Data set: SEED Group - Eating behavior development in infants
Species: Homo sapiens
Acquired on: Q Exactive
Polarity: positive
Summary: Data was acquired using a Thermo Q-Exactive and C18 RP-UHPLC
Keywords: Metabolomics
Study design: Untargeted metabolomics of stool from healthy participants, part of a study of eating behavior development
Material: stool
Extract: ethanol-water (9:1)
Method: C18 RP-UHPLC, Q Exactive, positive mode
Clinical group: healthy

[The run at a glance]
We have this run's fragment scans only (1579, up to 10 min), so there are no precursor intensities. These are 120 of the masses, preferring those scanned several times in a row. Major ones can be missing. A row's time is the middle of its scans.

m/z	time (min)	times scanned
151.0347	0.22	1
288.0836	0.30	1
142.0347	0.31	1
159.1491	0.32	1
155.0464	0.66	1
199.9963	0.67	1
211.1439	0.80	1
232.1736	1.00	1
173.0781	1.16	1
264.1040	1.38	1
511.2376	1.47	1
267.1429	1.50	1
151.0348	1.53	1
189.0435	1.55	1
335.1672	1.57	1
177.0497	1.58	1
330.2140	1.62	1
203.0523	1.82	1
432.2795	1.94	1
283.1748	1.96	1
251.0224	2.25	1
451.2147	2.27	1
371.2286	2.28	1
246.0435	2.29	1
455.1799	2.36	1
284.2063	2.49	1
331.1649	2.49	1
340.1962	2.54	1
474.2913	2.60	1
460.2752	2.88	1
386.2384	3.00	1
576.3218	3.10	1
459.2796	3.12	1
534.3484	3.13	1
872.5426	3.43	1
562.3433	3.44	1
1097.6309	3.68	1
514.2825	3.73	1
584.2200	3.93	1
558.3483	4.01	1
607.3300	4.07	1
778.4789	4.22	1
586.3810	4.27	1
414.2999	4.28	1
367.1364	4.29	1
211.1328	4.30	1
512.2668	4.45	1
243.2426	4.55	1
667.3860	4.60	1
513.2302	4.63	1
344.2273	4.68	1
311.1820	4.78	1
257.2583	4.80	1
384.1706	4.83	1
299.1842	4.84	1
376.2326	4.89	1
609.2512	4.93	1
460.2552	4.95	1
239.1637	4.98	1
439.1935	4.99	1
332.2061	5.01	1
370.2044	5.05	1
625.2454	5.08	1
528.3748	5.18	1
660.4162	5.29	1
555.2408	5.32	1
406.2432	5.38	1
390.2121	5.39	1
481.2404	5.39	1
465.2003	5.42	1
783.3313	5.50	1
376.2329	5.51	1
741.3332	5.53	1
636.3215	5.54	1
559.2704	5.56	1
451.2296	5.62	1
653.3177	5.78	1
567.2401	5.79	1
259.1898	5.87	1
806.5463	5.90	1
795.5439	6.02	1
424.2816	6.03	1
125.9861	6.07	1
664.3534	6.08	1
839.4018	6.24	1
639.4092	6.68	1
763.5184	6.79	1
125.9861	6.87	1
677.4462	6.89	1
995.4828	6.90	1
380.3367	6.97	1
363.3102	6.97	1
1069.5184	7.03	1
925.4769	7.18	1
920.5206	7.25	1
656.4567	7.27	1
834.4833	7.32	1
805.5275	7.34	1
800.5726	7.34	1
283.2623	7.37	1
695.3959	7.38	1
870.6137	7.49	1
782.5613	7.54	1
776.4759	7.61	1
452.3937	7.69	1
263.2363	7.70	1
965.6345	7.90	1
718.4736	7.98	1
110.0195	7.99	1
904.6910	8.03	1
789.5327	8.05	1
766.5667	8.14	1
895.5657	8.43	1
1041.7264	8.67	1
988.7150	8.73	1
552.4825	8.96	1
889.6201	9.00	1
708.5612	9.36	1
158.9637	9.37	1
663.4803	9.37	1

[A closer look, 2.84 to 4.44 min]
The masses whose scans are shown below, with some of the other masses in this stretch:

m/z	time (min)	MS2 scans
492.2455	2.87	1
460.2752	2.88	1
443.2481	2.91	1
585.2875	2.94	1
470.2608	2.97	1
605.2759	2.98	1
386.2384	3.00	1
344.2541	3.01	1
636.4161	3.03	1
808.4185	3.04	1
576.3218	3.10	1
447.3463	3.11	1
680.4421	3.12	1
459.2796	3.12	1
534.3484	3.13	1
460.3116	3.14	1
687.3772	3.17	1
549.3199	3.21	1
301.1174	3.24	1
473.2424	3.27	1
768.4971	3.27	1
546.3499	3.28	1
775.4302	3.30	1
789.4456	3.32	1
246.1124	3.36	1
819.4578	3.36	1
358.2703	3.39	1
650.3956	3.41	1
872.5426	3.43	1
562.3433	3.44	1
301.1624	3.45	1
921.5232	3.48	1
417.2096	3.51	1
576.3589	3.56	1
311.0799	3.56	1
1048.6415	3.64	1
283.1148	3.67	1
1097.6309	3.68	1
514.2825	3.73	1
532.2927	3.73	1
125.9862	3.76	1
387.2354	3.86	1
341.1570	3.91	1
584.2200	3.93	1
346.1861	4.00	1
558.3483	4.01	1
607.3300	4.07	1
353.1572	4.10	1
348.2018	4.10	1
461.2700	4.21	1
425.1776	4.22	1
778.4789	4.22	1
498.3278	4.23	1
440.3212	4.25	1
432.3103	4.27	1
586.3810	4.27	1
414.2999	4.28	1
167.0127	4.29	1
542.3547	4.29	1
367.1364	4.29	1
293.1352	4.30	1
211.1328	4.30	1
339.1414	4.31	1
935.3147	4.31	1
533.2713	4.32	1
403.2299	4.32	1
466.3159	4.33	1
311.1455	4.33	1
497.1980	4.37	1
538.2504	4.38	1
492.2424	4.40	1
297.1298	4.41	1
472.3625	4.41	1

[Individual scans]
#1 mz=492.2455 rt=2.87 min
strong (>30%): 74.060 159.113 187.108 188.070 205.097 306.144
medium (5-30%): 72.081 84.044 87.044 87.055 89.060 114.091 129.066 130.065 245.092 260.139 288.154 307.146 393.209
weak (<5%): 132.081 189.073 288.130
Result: C23H34N5O7+; most likely C23H33N5O7 as [M+H]+. No structure assigned. Confidence 0.99.
Candidates for C23H33N5O7 [M+H]+, with the chance of each:
  CC(C)C(NC(=O)C(N)CO)C(=O)NC(C(=O)NC(Cc1c[nH]c2ccccc12)C(=O)O)C(C)O (in silico): 21%
  not listed: 79%
Fragment ions:
  72.081: C4H10N+
  74.060: C3H8NO+
  84.044: C4H6NO+
  87.044: C4H7O2+
  87.055: C3H7N2O+
  89.060: C4H9O2+
  114.091: C6H12NO+
  129.066: C5H9N2O2+
  130.065: C9H8N+
  132.081: C9H10N+
  159.113: C7H15N2O2+
  187.108: C8H15N2O3+
  188.070: C11H10NO2+
  205.097: C11H13N2O2+
  245.092: C13H13N2O3+
  260.139: C14H18N3O2+
  288.130: C10H18N5O5+
  288.154: C12H22N3O5+
  306.144: C15H20N3O4+

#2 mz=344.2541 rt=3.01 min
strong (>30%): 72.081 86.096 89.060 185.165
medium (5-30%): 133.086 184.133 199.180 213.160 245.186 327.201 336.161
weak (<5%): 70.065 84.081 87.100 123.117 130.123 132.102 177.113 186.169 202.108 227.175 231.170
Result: C17H34N3O4+; most likely C17H33N3O4 as [M+H]+. No structure assigned. Confidence 0.98.
Fragment ions:
  70.065: C4H8N+
  72.081: C4H10N+
  84.081: C5H10N+
  86.096: C5H12N+
  130.123: C7H16NO+
  132.102: C6H14NO2+
  184.133: C10H18NO2+
  185.165: C10H21N2O+
  199.180: C11H23N2O+
  213.160: C11H21N2O2+
  231.170: C11H23N2O3+
  245.186: C12H25N2O3+ (loss of C5H9NO)

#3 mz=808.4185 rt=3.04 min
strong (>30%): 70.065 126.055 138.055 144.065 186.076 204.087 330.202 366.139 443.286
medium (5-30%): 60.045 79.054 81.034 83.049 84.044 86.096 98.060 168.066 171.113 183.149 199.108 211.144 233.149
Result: Fragments with one fitting formula: 171.113 C8H15N2O2+, 168.066 C8H10NO3+, 144.065 C6H10NO3+, 138.055 C7H8NO2+, 126.055 C6H8NO2+, 98.060 C5H8NO+, 86.096 C5H12N+, 84.044 C4H6NO+, 83.049 C5H7O+, 81.034 C5H5O+, 79.054 C6H7+, 70.065 C4H8N+, 60.045 C2H6NO+. Possible markers: 86.096 (leucine or isoleucine immonium), 84.044 (glutamate or glutamine fragment), 70.065 (proline immonium). No confident formula. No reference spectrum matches.

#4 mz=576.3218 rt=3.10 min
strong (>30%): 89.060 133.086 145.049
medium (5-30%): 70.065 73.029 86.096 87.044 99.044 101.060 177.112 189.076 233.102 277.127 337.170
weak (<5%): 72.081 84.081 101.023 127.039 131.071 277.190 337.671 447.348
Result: C24H50NO14+; most likely C24H46O14 as [M+NH4]+. No structure assigned. Confidence 0.97.
Candidates for C24H46O14 [M+NH4]+, with the chance of each:
  O=C(O)CCC(=O)OCCOCCOCCOCCOCCOCCOCCOCCOCCOCCO (in silico): 16%
  not listed: 84%
Fragment ions:
  73.029: C3H5O2+
  87.044: C4H7O2+
  89.060: C4H9O2+
  99.044: C5H7O2+
  101.023: C4H5O3+
  101.060: C5H9O2+
  145.049: C6H9O4+
  177.112: C8H17O4+
  189.076: C8H13O5+
  233.102: C10H17O6+

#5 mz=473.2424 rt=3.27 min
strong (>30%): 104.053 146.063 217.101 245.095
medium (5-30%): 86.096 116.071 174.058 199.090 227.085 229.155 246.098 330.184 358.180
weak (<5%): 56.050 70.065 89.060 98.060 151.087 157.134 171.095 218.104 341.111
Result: C21H37N4O6S+; most likely C21H36N4O6S as [M+H]+. No structure assigned. Confidence 0.96.
Candidates for C21H36N4O6S [M+H]+, with the chance of each:
  CCC(C)C(NC(=O)C(C)NC(=O)C(CCSC)NC(C)=O)C(=O)N1CCCC1C(=O)O (in silico): 9%
  CSCCC(NC(C)=O)C(=O)NC(C)C(=O)NC(CC(C)C)C(=O)N1CCCC1C(=O)O (in silico): 5%
  not listed: 86%
Fragment ions:
  70.065: C4H8N+
  86.096: C5H12N+
  98.060: C5H8NO+
  104.053: C4H10NS+
  116.071: C5H10NO2+
  146.063: C6H12NOS+
  174.058: C7H12NO2S+
  199.090: C9H15N2OS+
  229.155: C11H21N2O3+
  330.184: C15H28N3O3S+
  358.180: C16H28N3O4S+

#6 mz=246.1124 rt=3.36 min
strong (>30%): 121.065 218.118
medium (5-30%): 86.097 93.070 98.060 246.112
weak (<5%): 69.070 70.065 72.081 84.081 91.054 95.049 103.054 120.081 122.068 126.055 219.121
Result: The ion is C14H16NO3+. Confidence 1.00.
Fragment ions:
  93.070: C7H9+
  98.060: C5H8NO+
  121.065: C8H9O+
  218.118: C13H16NO2+ (loss of CO)
  246.112: precursor

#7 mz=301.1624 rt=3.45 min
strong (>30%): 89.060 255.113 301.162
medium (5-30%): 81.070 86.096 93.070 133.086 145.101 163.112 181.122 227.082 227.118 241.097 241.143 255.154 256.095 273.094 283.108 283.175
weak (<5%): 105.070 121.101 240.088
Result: Precursor loses C2H4O2 to 241.143. Fragments with one fitting formula: 163.112 C11H15O+, 145.101 C11H13+, 105.070 C8H9+, 93.070 C7H9+, 89.060 C4H9O2+, 86.096 C5H12N+, 81.070 C6H9+. Possible markers: 89.060 (polyethylene glycol unit). No confident formula. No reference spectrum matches.

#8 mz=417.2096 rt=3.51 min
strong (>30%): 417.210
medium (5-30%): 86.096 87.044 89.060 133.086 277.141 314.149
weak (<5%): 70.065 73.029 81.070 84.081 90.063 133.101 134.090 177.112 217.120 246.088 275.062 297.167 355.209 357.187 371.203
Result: Fragments with one fitting formula: 89.060 C4H9O2+, 87.044 C4H7O2+, 86.096 C5H12N+, 84.081 C5H10N+, 81.070 C6H9+, 73.029 C3H5O2+, 70.065 C4H8N+. Possible markers: 89.060 (polyethylene glycol unit), 86.096 (leucine or isoleucine immonium). No confident formula. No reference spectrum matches.

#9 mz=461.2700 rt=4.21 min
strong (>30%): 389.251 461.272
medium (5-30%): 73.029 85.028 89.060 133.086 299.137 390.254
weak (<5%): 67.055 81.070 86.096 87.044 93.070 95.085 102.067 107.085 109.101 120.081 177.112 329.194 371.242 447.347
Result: C21H42NaO9+; most likely C21H42O9 as [M+Na]+. No structure assigned. A better scan would help confirm this. Confidence 0.84.
Candidates for C21H42O9 [M+Na]+, with the chance of each:
  CCCCCCOCCOCCOCCOCCOCCOCCOCCC(=O)O: 31%
  CC(O)COC(C)COC(C)COC(C)COC(C)COC(C)COCCC(=O)O: 14%
  not listed: 55%
Fragment ions:
  67.055: C5H7+
  73.029: C3H5O2+
  81.070: C6H9+
  85.028: C4H5O2+
  87.044: C4H7O2+
  89.060: C4H9O2+
  93.070: C7H9+
  107.085: C8H11+
  329.194: C15H30NaO6+
  371.242: C20H35O6+
  389.251: C18H38NaO7+ (loss of C3H4O2)
  461.272: precursor

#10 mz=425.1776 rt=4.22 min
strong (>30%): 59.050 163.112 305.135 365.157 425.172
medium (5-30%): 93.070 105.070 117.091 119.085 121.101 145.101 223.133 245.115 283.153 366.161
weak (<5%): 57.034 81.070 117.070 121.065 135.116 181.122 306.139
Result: Precursor loses C2H4O2 to 365.157. Fragments with one fitting formula: 163.112 C11H15O+, 145.101 C11H13+, 119.085 C9H11+, 117.091 C6H13O2+, 105.070 C8H9+, 93.070 C7H9+, 59.050 C3H7O+. Ranked ion formulas (unconfirmed): C19H30NaO9+, score 0.33. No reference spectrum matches.

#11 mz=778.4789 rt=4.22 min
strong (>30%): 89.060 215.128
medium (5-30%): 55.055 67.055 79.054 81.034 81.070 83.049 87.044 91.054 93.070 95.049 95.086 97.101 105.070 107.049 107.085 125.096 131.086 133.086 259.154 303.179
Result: C35H72NO17+; most likely C35H68O17 as [M+NH4]+. No structure assigned. Confidence 0.76.
Candidates for C35H68O17 [M+NH4]+, with the chance of each:
  O=C(O)CCCCCCCC(=O)OCCOCCOCCOCCOCCOCCOCCOCCOCCOCCOCCOCCOCCO (in silico): 22%
  not listed: 78%
Fragment ions:
  55.055: C4H7+
  67.055: C5H7+
  79.054: C6H7+
  81.034: C5H5O+
  81.070: C6H9+
  83.049: C5H7O+
  87.044: C4H7O2+
  89.060: C4H9O2+
  91.054: C7H7+
  93.070: C7H9+
  95.049: C6H7O+
  95.086: C7H11+
  97.101: C7H13+
  105.070: C8H9+
  107.049: C7H7O+
  107.085: C8H11+
  125.096: C8H13O+
  131.086: C10H11+
  215.128: C11H19O4+
  259.154: C13H23O5+
  303.179: C15H27O6+

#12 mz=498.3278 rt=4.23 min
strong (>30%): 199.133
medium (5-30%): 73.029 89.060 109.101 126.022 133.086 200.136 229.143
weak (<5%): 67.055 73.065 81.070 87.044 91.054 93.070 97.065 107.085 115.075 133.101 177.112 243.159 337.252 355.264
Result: C23H48NO10+; most likely C23H44O10 as [M+NH4]+. No structure assigned. Confidence 0.82.
Fragment ions:
  67.055: C5H7+
  73.029: C3H5O2+
  87.044: C4H7O2+
  89.060: C4H9O2+
  109.101: C8H13+
  199.133: C11H19O3+
  229.143: C12H21O4+

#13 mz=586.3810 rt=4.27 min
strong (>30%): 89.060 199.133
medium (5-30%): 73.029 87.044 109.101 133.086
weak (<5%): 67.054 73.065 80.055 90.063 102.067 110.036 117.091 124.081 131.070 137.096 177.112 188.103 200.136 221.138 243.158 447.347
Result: C27H56NO12+; most likely C27H52O12 as [M+NH4]+. No structure assigned. Confidence 0.80.
Fragment ions:
  67.054: C5H7+
  73.029: C3H5O2+
  87.044: C4H7O2+
  89.060: C4H9O2+
  109.101: C8H13+
  177.112: C8H17O4+
  199.133: C11H19O3+

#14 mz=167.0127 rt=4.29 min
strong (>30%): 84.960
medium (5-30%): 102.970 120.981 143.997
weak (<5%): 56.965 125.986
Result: Reads as inorganic or metal-containing ion. Confidence 0.80.

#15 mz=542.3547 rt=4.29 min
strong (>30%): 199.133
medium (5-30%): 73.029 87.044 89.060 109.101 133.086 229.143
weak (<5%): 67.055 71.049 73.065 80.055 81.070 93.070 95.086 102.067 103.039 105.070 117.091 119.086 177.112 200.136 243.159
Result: C25H52NO11+; most likely C25H48O11 as [M+NH4]+. No structure assigned. Confidence 0.73.
Fragment ions:
  67.055: C5H7+
  73.029: C3H5O2+
  87.044: C4H7O2+
  89.060: C4H9O2+
  109.101: C8H13+
  199.133: C11H19O3+
  229.143: C12H21O4+

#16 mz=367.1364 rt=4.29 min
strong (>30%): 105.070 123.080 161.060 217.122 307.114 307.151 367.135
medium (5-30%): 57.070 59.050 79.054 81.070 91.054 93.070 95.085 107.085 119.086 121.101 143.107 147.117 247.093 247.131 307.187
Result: C16H24NaO8+; most likely C16H24O8 as [M+Na]+. No structure assigned. Confidence 0.90. Likely class: Carboxylic acids and derivatives. A better scan would help confirm this.
Candidates for C16H24O8 [M+Na]+, with the chance of each:
  CC(=O)OC1C(C)C(C)C(OC(C)=O)C(OC(C)=O)C1OC(C)=O: 20%
  [(2R,3S)-2,3,5-triacetyloxyoct-7-enyl] acetate, C=CCC(CC(OC(C)=O)C(COC(C)=O)OC(C)=O)OC(C)=O: 5%
  (2,3,4-triacetyloxy-5-methylcyclohexyl)methyl acetate, CC(=O)OCC1CC(C)C(OC(C)=O)C(OC(C)=O)C1OC(C)=O: 4%
  [(1R,2S,5R,6S)-2,5,6-triacetyloxycyclooctyl] acetate, CC(=O)OC1CCC(OC(C)=O)C(OC(C)=O)CCC1OC(C)=O: 3%
  not listed: 68%
Fragment ions:
  57.070: C4H9+
  59.050: C3H7O+
  79.054: C6H7+
  81.070: C6H9+
  91.054: C7H7+
  93.070: C7H9+
  95.085: C7H11+
  105.070: C8H9+
  107.085: C8H11+
  119.086: C9H11+
  123.080: C8H11O+
  143.107: C8H15O2+
  147.117: C11H15+
  161.060: C10H9O2+
  217.122: C14H17O2+
  247.131: C13H20NaO3+
  307.114: C14H20NaO6+ (loss of C2H4O2)
  367.135: precursor

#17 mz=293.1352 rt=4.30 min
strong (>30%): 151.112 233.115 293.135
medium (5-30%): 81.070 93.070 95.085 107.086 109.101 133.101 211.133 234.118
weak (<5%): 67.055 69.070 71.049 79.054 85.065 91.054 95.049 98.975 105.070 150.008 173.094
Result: Best ion formula, uncertain: C14H22NaO5+. Confidence 0.69.
Fragment ions:
  79.054: C6H7+
  81.070: C6H9+
  85.065: C5H9O+
  93.070: C7H9+
  95.085: C7H11+
  107.086: C8H11+
  109.101: C8H13+
  151.112: C10H15O+
  173.094: C10H14NaO+
  211.133: C12H19O3+ (loss of C2H3NaO2)
  233.115: C12H18NaO3+ (loss of C2H4O2)
  293.135: precursor

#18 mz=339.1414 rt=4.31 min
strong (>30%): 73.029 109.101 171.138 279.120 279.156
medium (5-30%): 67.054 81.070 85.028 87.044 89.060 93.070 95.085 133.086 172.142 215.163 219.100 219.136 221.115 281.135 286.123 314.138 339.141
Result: C15H24NaO7+; most likely C15H24O7 as [M+Na]+. No structure assigned. A better scan would help confirm this. Confidence 0.79.
Candidates for C15H24O7 [M+Na]+, with the chance of each:
  CC(=O)OC(C)C1OC(OC(C)=O)C(C)C(OC(C)=O)C1C: 7%
  CC(=O)OC(C)C1OC(OC(C)=O)C(OC(C)=O)C(C)C1C: 4%
  CC(=O)OC1OC(C(C)C)C(C)C(OC(C)=O)C1OC(C)=O: 4%
  not listed: 85%
Fragment ions:
  67.054: C5H7+
  73.029: C3H5O2+
  81.070: C6H9+
  85.028: C4H5O2+
  87.044: C4H7O2+
  89.060: C4H9O2+
  93.070: C7H9+
  95.085: C7H11+
  109.101: C8H13+
  171.138: C10H19O2+
  215.163: C12H23O3+
  219.100: C11H16NaO3+
  219.136: C12H20NaO2+
  221.115: C11H18NaO3+
  279.120: C13H20NaO5+ (loss of C2H4O2)
  281.135: C13H22NaO5+ (loss of C2H2O2)
  339.141: precursor

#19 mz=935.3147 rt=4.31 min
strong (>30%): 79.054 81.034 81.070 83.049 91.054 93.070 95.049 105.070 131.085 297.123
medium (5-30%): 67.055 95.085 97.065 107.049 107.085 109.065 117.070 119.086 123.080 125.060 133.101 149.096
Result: Fragments with one fitting formula: 149.096 C10H13O+, 131.085 C10H11+, 125.060 C7H9O2+, 123.080 C8H11O+, 119.086 C9H11+, 117.070 C9H9+, 109.065 C7H9O+, 107.085 C8H11+, 107.049 C7H7O+, 105.070 C8H9+, 97.065 C6H9O+, 95.085 C7H11+, 95.049 C6H7O+, 93.070 C7H9+, 91.054 C7H7+, 83.049 C5H7O+, 81.070 C6H9+, 81.034 C5H5O+, 79.054 C6H7+, 67.055 C5H7+. Possible markers: 91.054 (benzyl or tropylium). No confident formula. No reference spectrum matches.

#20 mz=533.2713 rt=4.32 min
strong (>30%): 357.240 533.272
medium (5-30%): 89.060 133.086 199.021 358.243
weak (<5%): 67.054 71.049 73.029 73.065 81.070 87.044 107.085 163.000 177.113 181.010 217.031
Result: C27H42NaO9+; most likely C27H42O9 as [M+Na]+. No structure assigned. Confidence 0.86.
Candidates for C27H42O9 [M+Na]+, with the chance of each:
  17alpha-hydroxypregnanolone glucuronide, CC(=O)C1(O)CCC2C3CCC4CC(OC5OC(C(=O)O)C(O)C(O)C5O)CCC4(C)C3CCC21C: 8%
  CC12CCC(O)CC1CCC1C2CCC2(C)C(C(=O)COC3OC(C(=O)O)C(O)C(O)C3O)CCC12: 6%
  not listed: 86%
Fragment ions:
  87.044: C4H7O2+
  89.060: C4H9O2+
  199.021: C6H8NaO6+
  357.240: C21H34NaO3+
  533.272: precursor

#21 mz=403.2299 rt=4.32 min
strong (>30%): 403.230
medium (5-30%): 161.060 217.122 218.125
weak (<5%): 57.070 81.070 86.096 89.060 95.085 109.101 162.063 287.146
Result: Best ion formula, uncertain: C18H36NaO8+. This ion alone may not settle the call. Confidence 0.81.
Fragment ions:
  57.070: C4H9+
  81.070: C6H9+
  89.060: C4H9O2+
  95.085: C7H11+
  161.060: C10H9O2+
  217.122: C14H17O2+
  287.146: C12H24NaO6+
  403.230: precursor

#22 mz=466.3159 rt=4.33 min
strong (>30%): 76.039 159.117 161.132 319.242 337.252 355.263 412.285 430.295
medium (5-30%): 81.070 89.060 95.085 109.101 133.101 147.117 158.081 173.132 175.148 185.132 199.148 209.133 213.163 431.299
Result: Tentatively glycohyocholic acid, CC(CCC(=O)NCC(=O)O)C1CCC2C3C(O)C(O)C4CC(O)CCC4(C)C3CCC12C (C26H43NO6, [M+H]+). Confidence 0.69. Likely class: Steroids and steroid derivatives.
Candidates for C26H43NO6 [M+H]+, with the chance of each:
  glycohyocholic acid, CC(CCC(=O)NCC(=O)O)C1CCC2C3C(O)C(O)C4CC(O)CCC4(C)C3CCC12C: 69%
  not listed: 31%
Fragment ions:
  76.039: C2H6NO2+
  81.070: C6H9+
  95.085: C7H11+
  109.101: C8H13+
  147.117: C11H15+
  158.081: C7H12NO3+
  159.117: C12H15+
  161.132: C12H17+
  173.132: C13H17+
  175.148: C13H19+
  185.132: C14H17+
  199.148: C15H19+
  209.133: C16H17+
  213.163: C16H21+
  319.242: C24H31+
  337.252: C24H33O+
  355.263: C24H35O2+
  412.285: C26H38NO3+ (loss of 3 H2O)
  430.295: C26H40NO4+ (loss of 2 H2O)

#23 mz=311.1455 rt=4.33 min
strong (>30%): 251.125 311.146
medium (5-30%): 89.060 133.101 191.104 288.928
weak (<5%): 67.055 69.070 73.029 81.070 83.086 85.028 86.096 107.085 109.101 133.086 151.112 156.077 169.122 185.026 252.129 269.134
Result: Best ion formula, uncertain: C14H24NaO6+. Confidence 0.59.
Fragment ions:
  67.055: C5H7+
  73.029: C3H5O2+
  81.070: C6H9+
  89.060: C4H9O2+
  107.085: C8H11+
  109.101: C8H13+
  151.112: C10H15O+
  191.104: C10H16NaO2+
  251.125: C12H20NaO4+ (loss of C2H4O2)
  311.146: precursor

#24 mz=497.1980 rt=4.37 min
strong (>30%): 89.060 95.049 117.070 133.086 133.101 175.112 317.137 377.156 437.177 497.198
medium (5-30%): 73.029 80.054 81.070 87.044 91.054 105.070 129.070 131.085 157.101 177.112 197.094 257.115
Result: Best ion formula, uncertain: C22H34NaO11+. Confidence 0.56.
Fragment ions:
  73.029: C3H5O2+
  81.070: C6H9+
  87.044: C4H7O2+
  89.060: C4H9O2+
  91.054: C7H7+
  95.049: C6H7O+
  105.070: C8H9+
  117.070: C9H9+
  129.070: C10H9+
  131.085: C10H11+
  157.101: C12H13+
  175.112: C12H15O+
  177.112: C8H17O4+
  197.094: C12H14NaO+
  257.115: C14H18NaO3+
  317.137: C16H22NaO5+
  377.156: C18H26NaO7+
  437.177: C20H30NaO9+ (loss of C2H4O2)
  497.198: precursor

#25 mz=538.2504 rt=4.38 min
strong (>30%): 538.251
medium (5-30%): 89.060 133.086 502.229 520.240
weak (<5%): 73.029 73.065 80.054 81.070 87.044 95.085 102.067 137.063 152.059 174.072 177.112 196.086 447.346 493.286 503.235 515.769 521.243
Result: Precursor loses H2O to 520.240, 2 H2O to 502.229. Ranked ion formulas (unconfirmed): C23H40NO13+, score 0.76. The first would be C23H39NO13 as [M+H]+. Assuming C23H40NO13+: fragments: 520.240 C23H38NO12+, 502.229 C23H36NO11+, 177.112 C8H17O4+, 95.085 C7H11+, 89.060 C4H9O2+, 87.044 C4H7O2+, 81.070 C6H9+, 73.029 C3H5O2+. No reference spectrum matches.

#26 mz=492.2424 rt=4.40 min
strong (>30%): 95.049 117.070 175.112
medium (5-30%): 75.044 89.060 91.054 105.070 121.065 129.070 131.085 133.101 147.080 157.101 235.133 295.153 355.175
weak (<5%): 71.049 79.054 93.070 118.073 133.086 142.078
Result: C22H38NO11+; most likely C22H34O11 as [M+NH4]+. No structure assigned. Confidence 0.88.
Fragment ions:
  75.044: C3H7O2+
  89.060: C4H9O2+
  91.054: C7H7+
  93.070: C7H9+
  95.049: C6H7O+
  105.070: C8H9+
  117.070: C9H9+
  121.065: C8H9O+
  129.070: C10H9+
  131.085: C10H11+
  147.080: C10H11O+
  157.101: C12H13+
  175.112: C12H15O+
  235.133: C14H19O3+
  295.153: C16H23O5+
  355.175: C18H27O7+

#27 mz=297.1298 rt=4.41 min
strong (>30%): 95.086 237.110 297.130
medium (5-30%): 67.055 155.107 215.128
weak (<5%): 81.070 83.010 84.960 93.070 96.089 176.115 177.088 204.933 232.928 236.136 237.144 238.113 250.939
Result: C13H22NaO6+; most likely C13H22O6 as [M+Na]+. No structure assigned. Confidence 0.87.
Candidates for C13H22O6 [M+Na]+, with the chance of each:
  (3,5-diacetyloxy-2,4-dimethylpentyl) acetate, CC(=O)OCC(C)C(OC(C)=O)C(C)COC(C)=O: 5%
  2,2-bis(acetyloxymethyl)pentyl acetate, CCCC(COC(C)=O)(COC(C)=O)COC(C)=O: 5%
  4,7-diacetyloxyheptyl acetate, CC(=O)OCCCC(CCCOC(C)=O)OC(C)=O: 4%
  not listed: 86%
Fragment ions:
  67.055: C5H7+
  95.086: C7H11+
  155.107: C9H15O2+
  215.128: C11H19O4+ (loss of C2H3NaO2)
  237.110: C11H18NaO4+ (loss of C2H4O2)
  297.130: precursor

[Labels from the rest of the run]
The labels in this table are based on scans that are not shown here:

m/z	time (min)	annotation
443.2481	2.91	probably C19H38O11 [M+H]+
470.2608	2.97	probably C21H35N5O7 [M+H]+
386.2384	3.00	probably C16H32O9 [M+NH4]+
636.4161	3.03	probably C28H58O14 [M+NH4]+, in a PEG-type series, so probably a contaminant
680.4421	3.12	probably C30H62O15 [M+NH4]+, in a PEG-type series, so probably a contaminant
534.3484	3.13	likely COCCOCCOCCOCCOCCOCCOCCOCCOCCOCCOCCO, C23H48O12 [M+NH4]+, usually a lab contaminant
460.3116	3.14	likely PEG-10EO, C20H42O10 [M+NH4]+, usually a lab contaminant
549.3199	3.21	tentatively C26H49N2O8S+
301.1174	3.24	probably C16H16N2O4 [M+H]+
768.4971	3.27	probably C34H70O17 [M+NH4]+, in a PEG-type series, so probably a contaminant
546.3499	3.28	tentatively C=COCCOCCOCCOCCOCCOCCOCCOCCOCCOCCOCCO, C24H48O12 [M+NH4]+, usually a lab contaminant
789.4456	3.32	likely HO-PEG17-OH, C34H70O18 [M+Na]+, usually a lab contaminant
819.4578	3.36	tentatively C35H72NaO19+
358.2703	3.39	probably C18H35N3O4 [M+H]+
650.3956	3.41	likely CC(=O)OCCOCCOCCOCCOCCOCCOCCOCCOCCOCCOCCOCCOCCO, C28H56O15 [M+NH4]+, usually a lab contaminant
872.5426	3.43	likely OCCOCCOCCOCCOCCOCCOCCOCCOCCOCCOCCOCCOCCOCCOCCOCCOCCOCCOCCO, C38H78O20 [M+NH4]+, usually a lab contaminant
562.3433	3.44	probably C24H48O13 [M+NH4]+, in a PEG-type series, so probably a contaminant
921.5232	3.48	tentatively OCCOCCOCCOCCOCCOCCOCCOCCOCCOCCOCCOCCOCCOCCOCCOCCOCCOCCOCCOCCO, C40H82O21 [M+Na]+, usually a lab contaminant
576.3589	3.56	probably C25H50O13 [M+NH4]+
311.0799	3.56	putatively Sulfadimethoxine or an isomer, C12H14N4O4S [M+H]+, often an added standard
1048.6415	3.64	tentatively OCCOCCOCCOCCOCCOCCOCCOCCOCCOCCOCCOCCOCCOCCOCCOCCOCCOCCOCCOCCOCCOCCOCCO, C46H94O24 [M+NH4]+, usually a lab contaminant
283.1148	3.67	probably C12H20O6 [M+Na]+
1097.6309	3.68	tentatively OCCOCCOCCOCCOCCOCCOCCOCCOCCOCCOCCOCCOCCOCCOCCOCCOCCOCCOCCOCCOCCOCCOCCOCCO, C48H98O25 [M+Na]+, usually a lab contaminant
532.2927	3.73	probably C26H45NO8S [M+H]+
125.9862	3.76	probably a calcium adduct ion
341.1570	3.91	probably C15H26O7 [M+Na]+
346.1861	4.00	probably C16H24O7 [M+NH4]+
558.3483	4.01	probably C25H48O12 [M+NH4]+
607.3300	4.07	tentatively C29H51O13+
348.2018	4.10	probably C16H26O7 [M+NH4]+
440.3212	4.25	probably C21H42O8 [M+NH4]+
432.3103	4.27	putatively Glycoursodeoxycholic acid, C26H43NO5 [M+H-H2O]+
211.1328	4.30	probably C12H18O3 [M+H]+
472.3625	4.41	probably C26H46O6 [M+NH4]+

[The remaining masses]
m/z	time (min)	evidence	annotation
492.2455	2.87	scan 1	probably C23H33N5O7 [M+H]+
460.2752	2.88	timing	probably [M+NH4]+ of the molecule that gives 443.2481 (C19H38O11)
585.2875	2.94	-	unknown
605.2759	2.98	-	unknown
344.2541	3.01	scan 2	probably C17H33N3O4 [M+H]+
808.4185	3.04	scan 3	unknown
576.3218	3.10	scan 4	probably C24H46O14 [M+NH4]+
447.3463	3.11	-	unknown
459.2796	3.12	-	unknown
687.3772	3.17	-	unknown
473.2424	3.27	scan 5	probably C21H36N4O6S [M+H]+
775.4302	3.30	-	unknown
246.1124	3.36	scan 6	C14H16NO3+
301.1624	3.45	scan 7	unknown
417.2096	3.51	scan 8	unknown
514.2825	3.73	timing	probably [M+H-H2O]+ of the molecule that gives 532.2927 (C26H45NO8S)
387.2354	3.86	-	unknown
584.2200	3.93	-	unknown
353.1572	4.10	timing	probably [M+Na]+ of the molecule that gives 348.2018 (C16H26O7)
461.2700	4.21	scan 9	probably C21H42O9 [M+Na]+
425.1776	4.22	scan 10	unknown
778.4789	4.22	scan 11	probably C35H68O17 [M+NH4]+
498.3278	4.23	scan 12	probably C23H44O10 [M+NH4]+
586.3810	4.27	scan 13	probably C27H52O12 [M+NH4]+
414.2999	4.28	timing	probably [M+H-2H2O]+ of the molecule that gives 432.3103 (putatively Glycoursodeoxycholic acid)
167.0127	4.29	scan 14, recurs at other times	probably an inorganic or metal-containing ion (perhaps background, or a peak's tail)
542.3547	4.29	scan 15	probably C25H48O11 [M+NH4]+
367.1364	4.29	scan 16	probably C16H24O8 [M+Na]+
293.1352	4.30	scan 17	tentatively C14H22NaO5+
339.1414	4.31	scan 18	probably C15H24O7 [M+Na]+
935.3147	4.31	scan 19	unknown
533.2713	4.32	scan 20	probably C27H42O9 [M+Na]+
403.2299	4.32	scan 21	tentatively C18H36NaO8+
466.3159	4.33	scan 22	tentatively glycohyocholic acid, C26H43NO6 [M+H]+
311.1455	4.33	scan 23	tentatively C14H24NaO6+
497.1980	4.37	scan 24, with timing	probably [M+Na]+ of the molecule that gives 492.2424 (C22H34O11)
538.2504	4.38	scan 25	unknown
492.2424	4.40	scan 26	probably C22H34O11 [M+NH4]+
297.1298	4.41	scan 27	probably C13H22O6 [M+Na]+

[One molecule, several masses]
- At 2.91 min, 2 masses probably come from one molecule, C19H38O11: 443.2481 [M+H]+ and 460.2752 [M+NH4]+.
- At 3.73 min, 2 masses probably come from one molecule, C26H45NO8S: 532.2927 [M+H]+ and 514.2825 [M+H-H2O]+.
- At 4.10 min, 2 masses probably come from one molecule, C16H26O7: 348.2018 [M+NH4]+ and 353.1572 [M+Na]+.
- At 4.27 min, 2 masses probably come from one molecule, putatively Glycoursodeoxycholic acid (C26H43NO5): 432.3103 [M+H-H2O]+ and 414.2999 [M+H-2H2O]+.
- At 4.40 min, 2 masses probably come from one molecule, C22H34O11: 492.2424 [M+NH4]+ and 497.1980 [M+Na]+.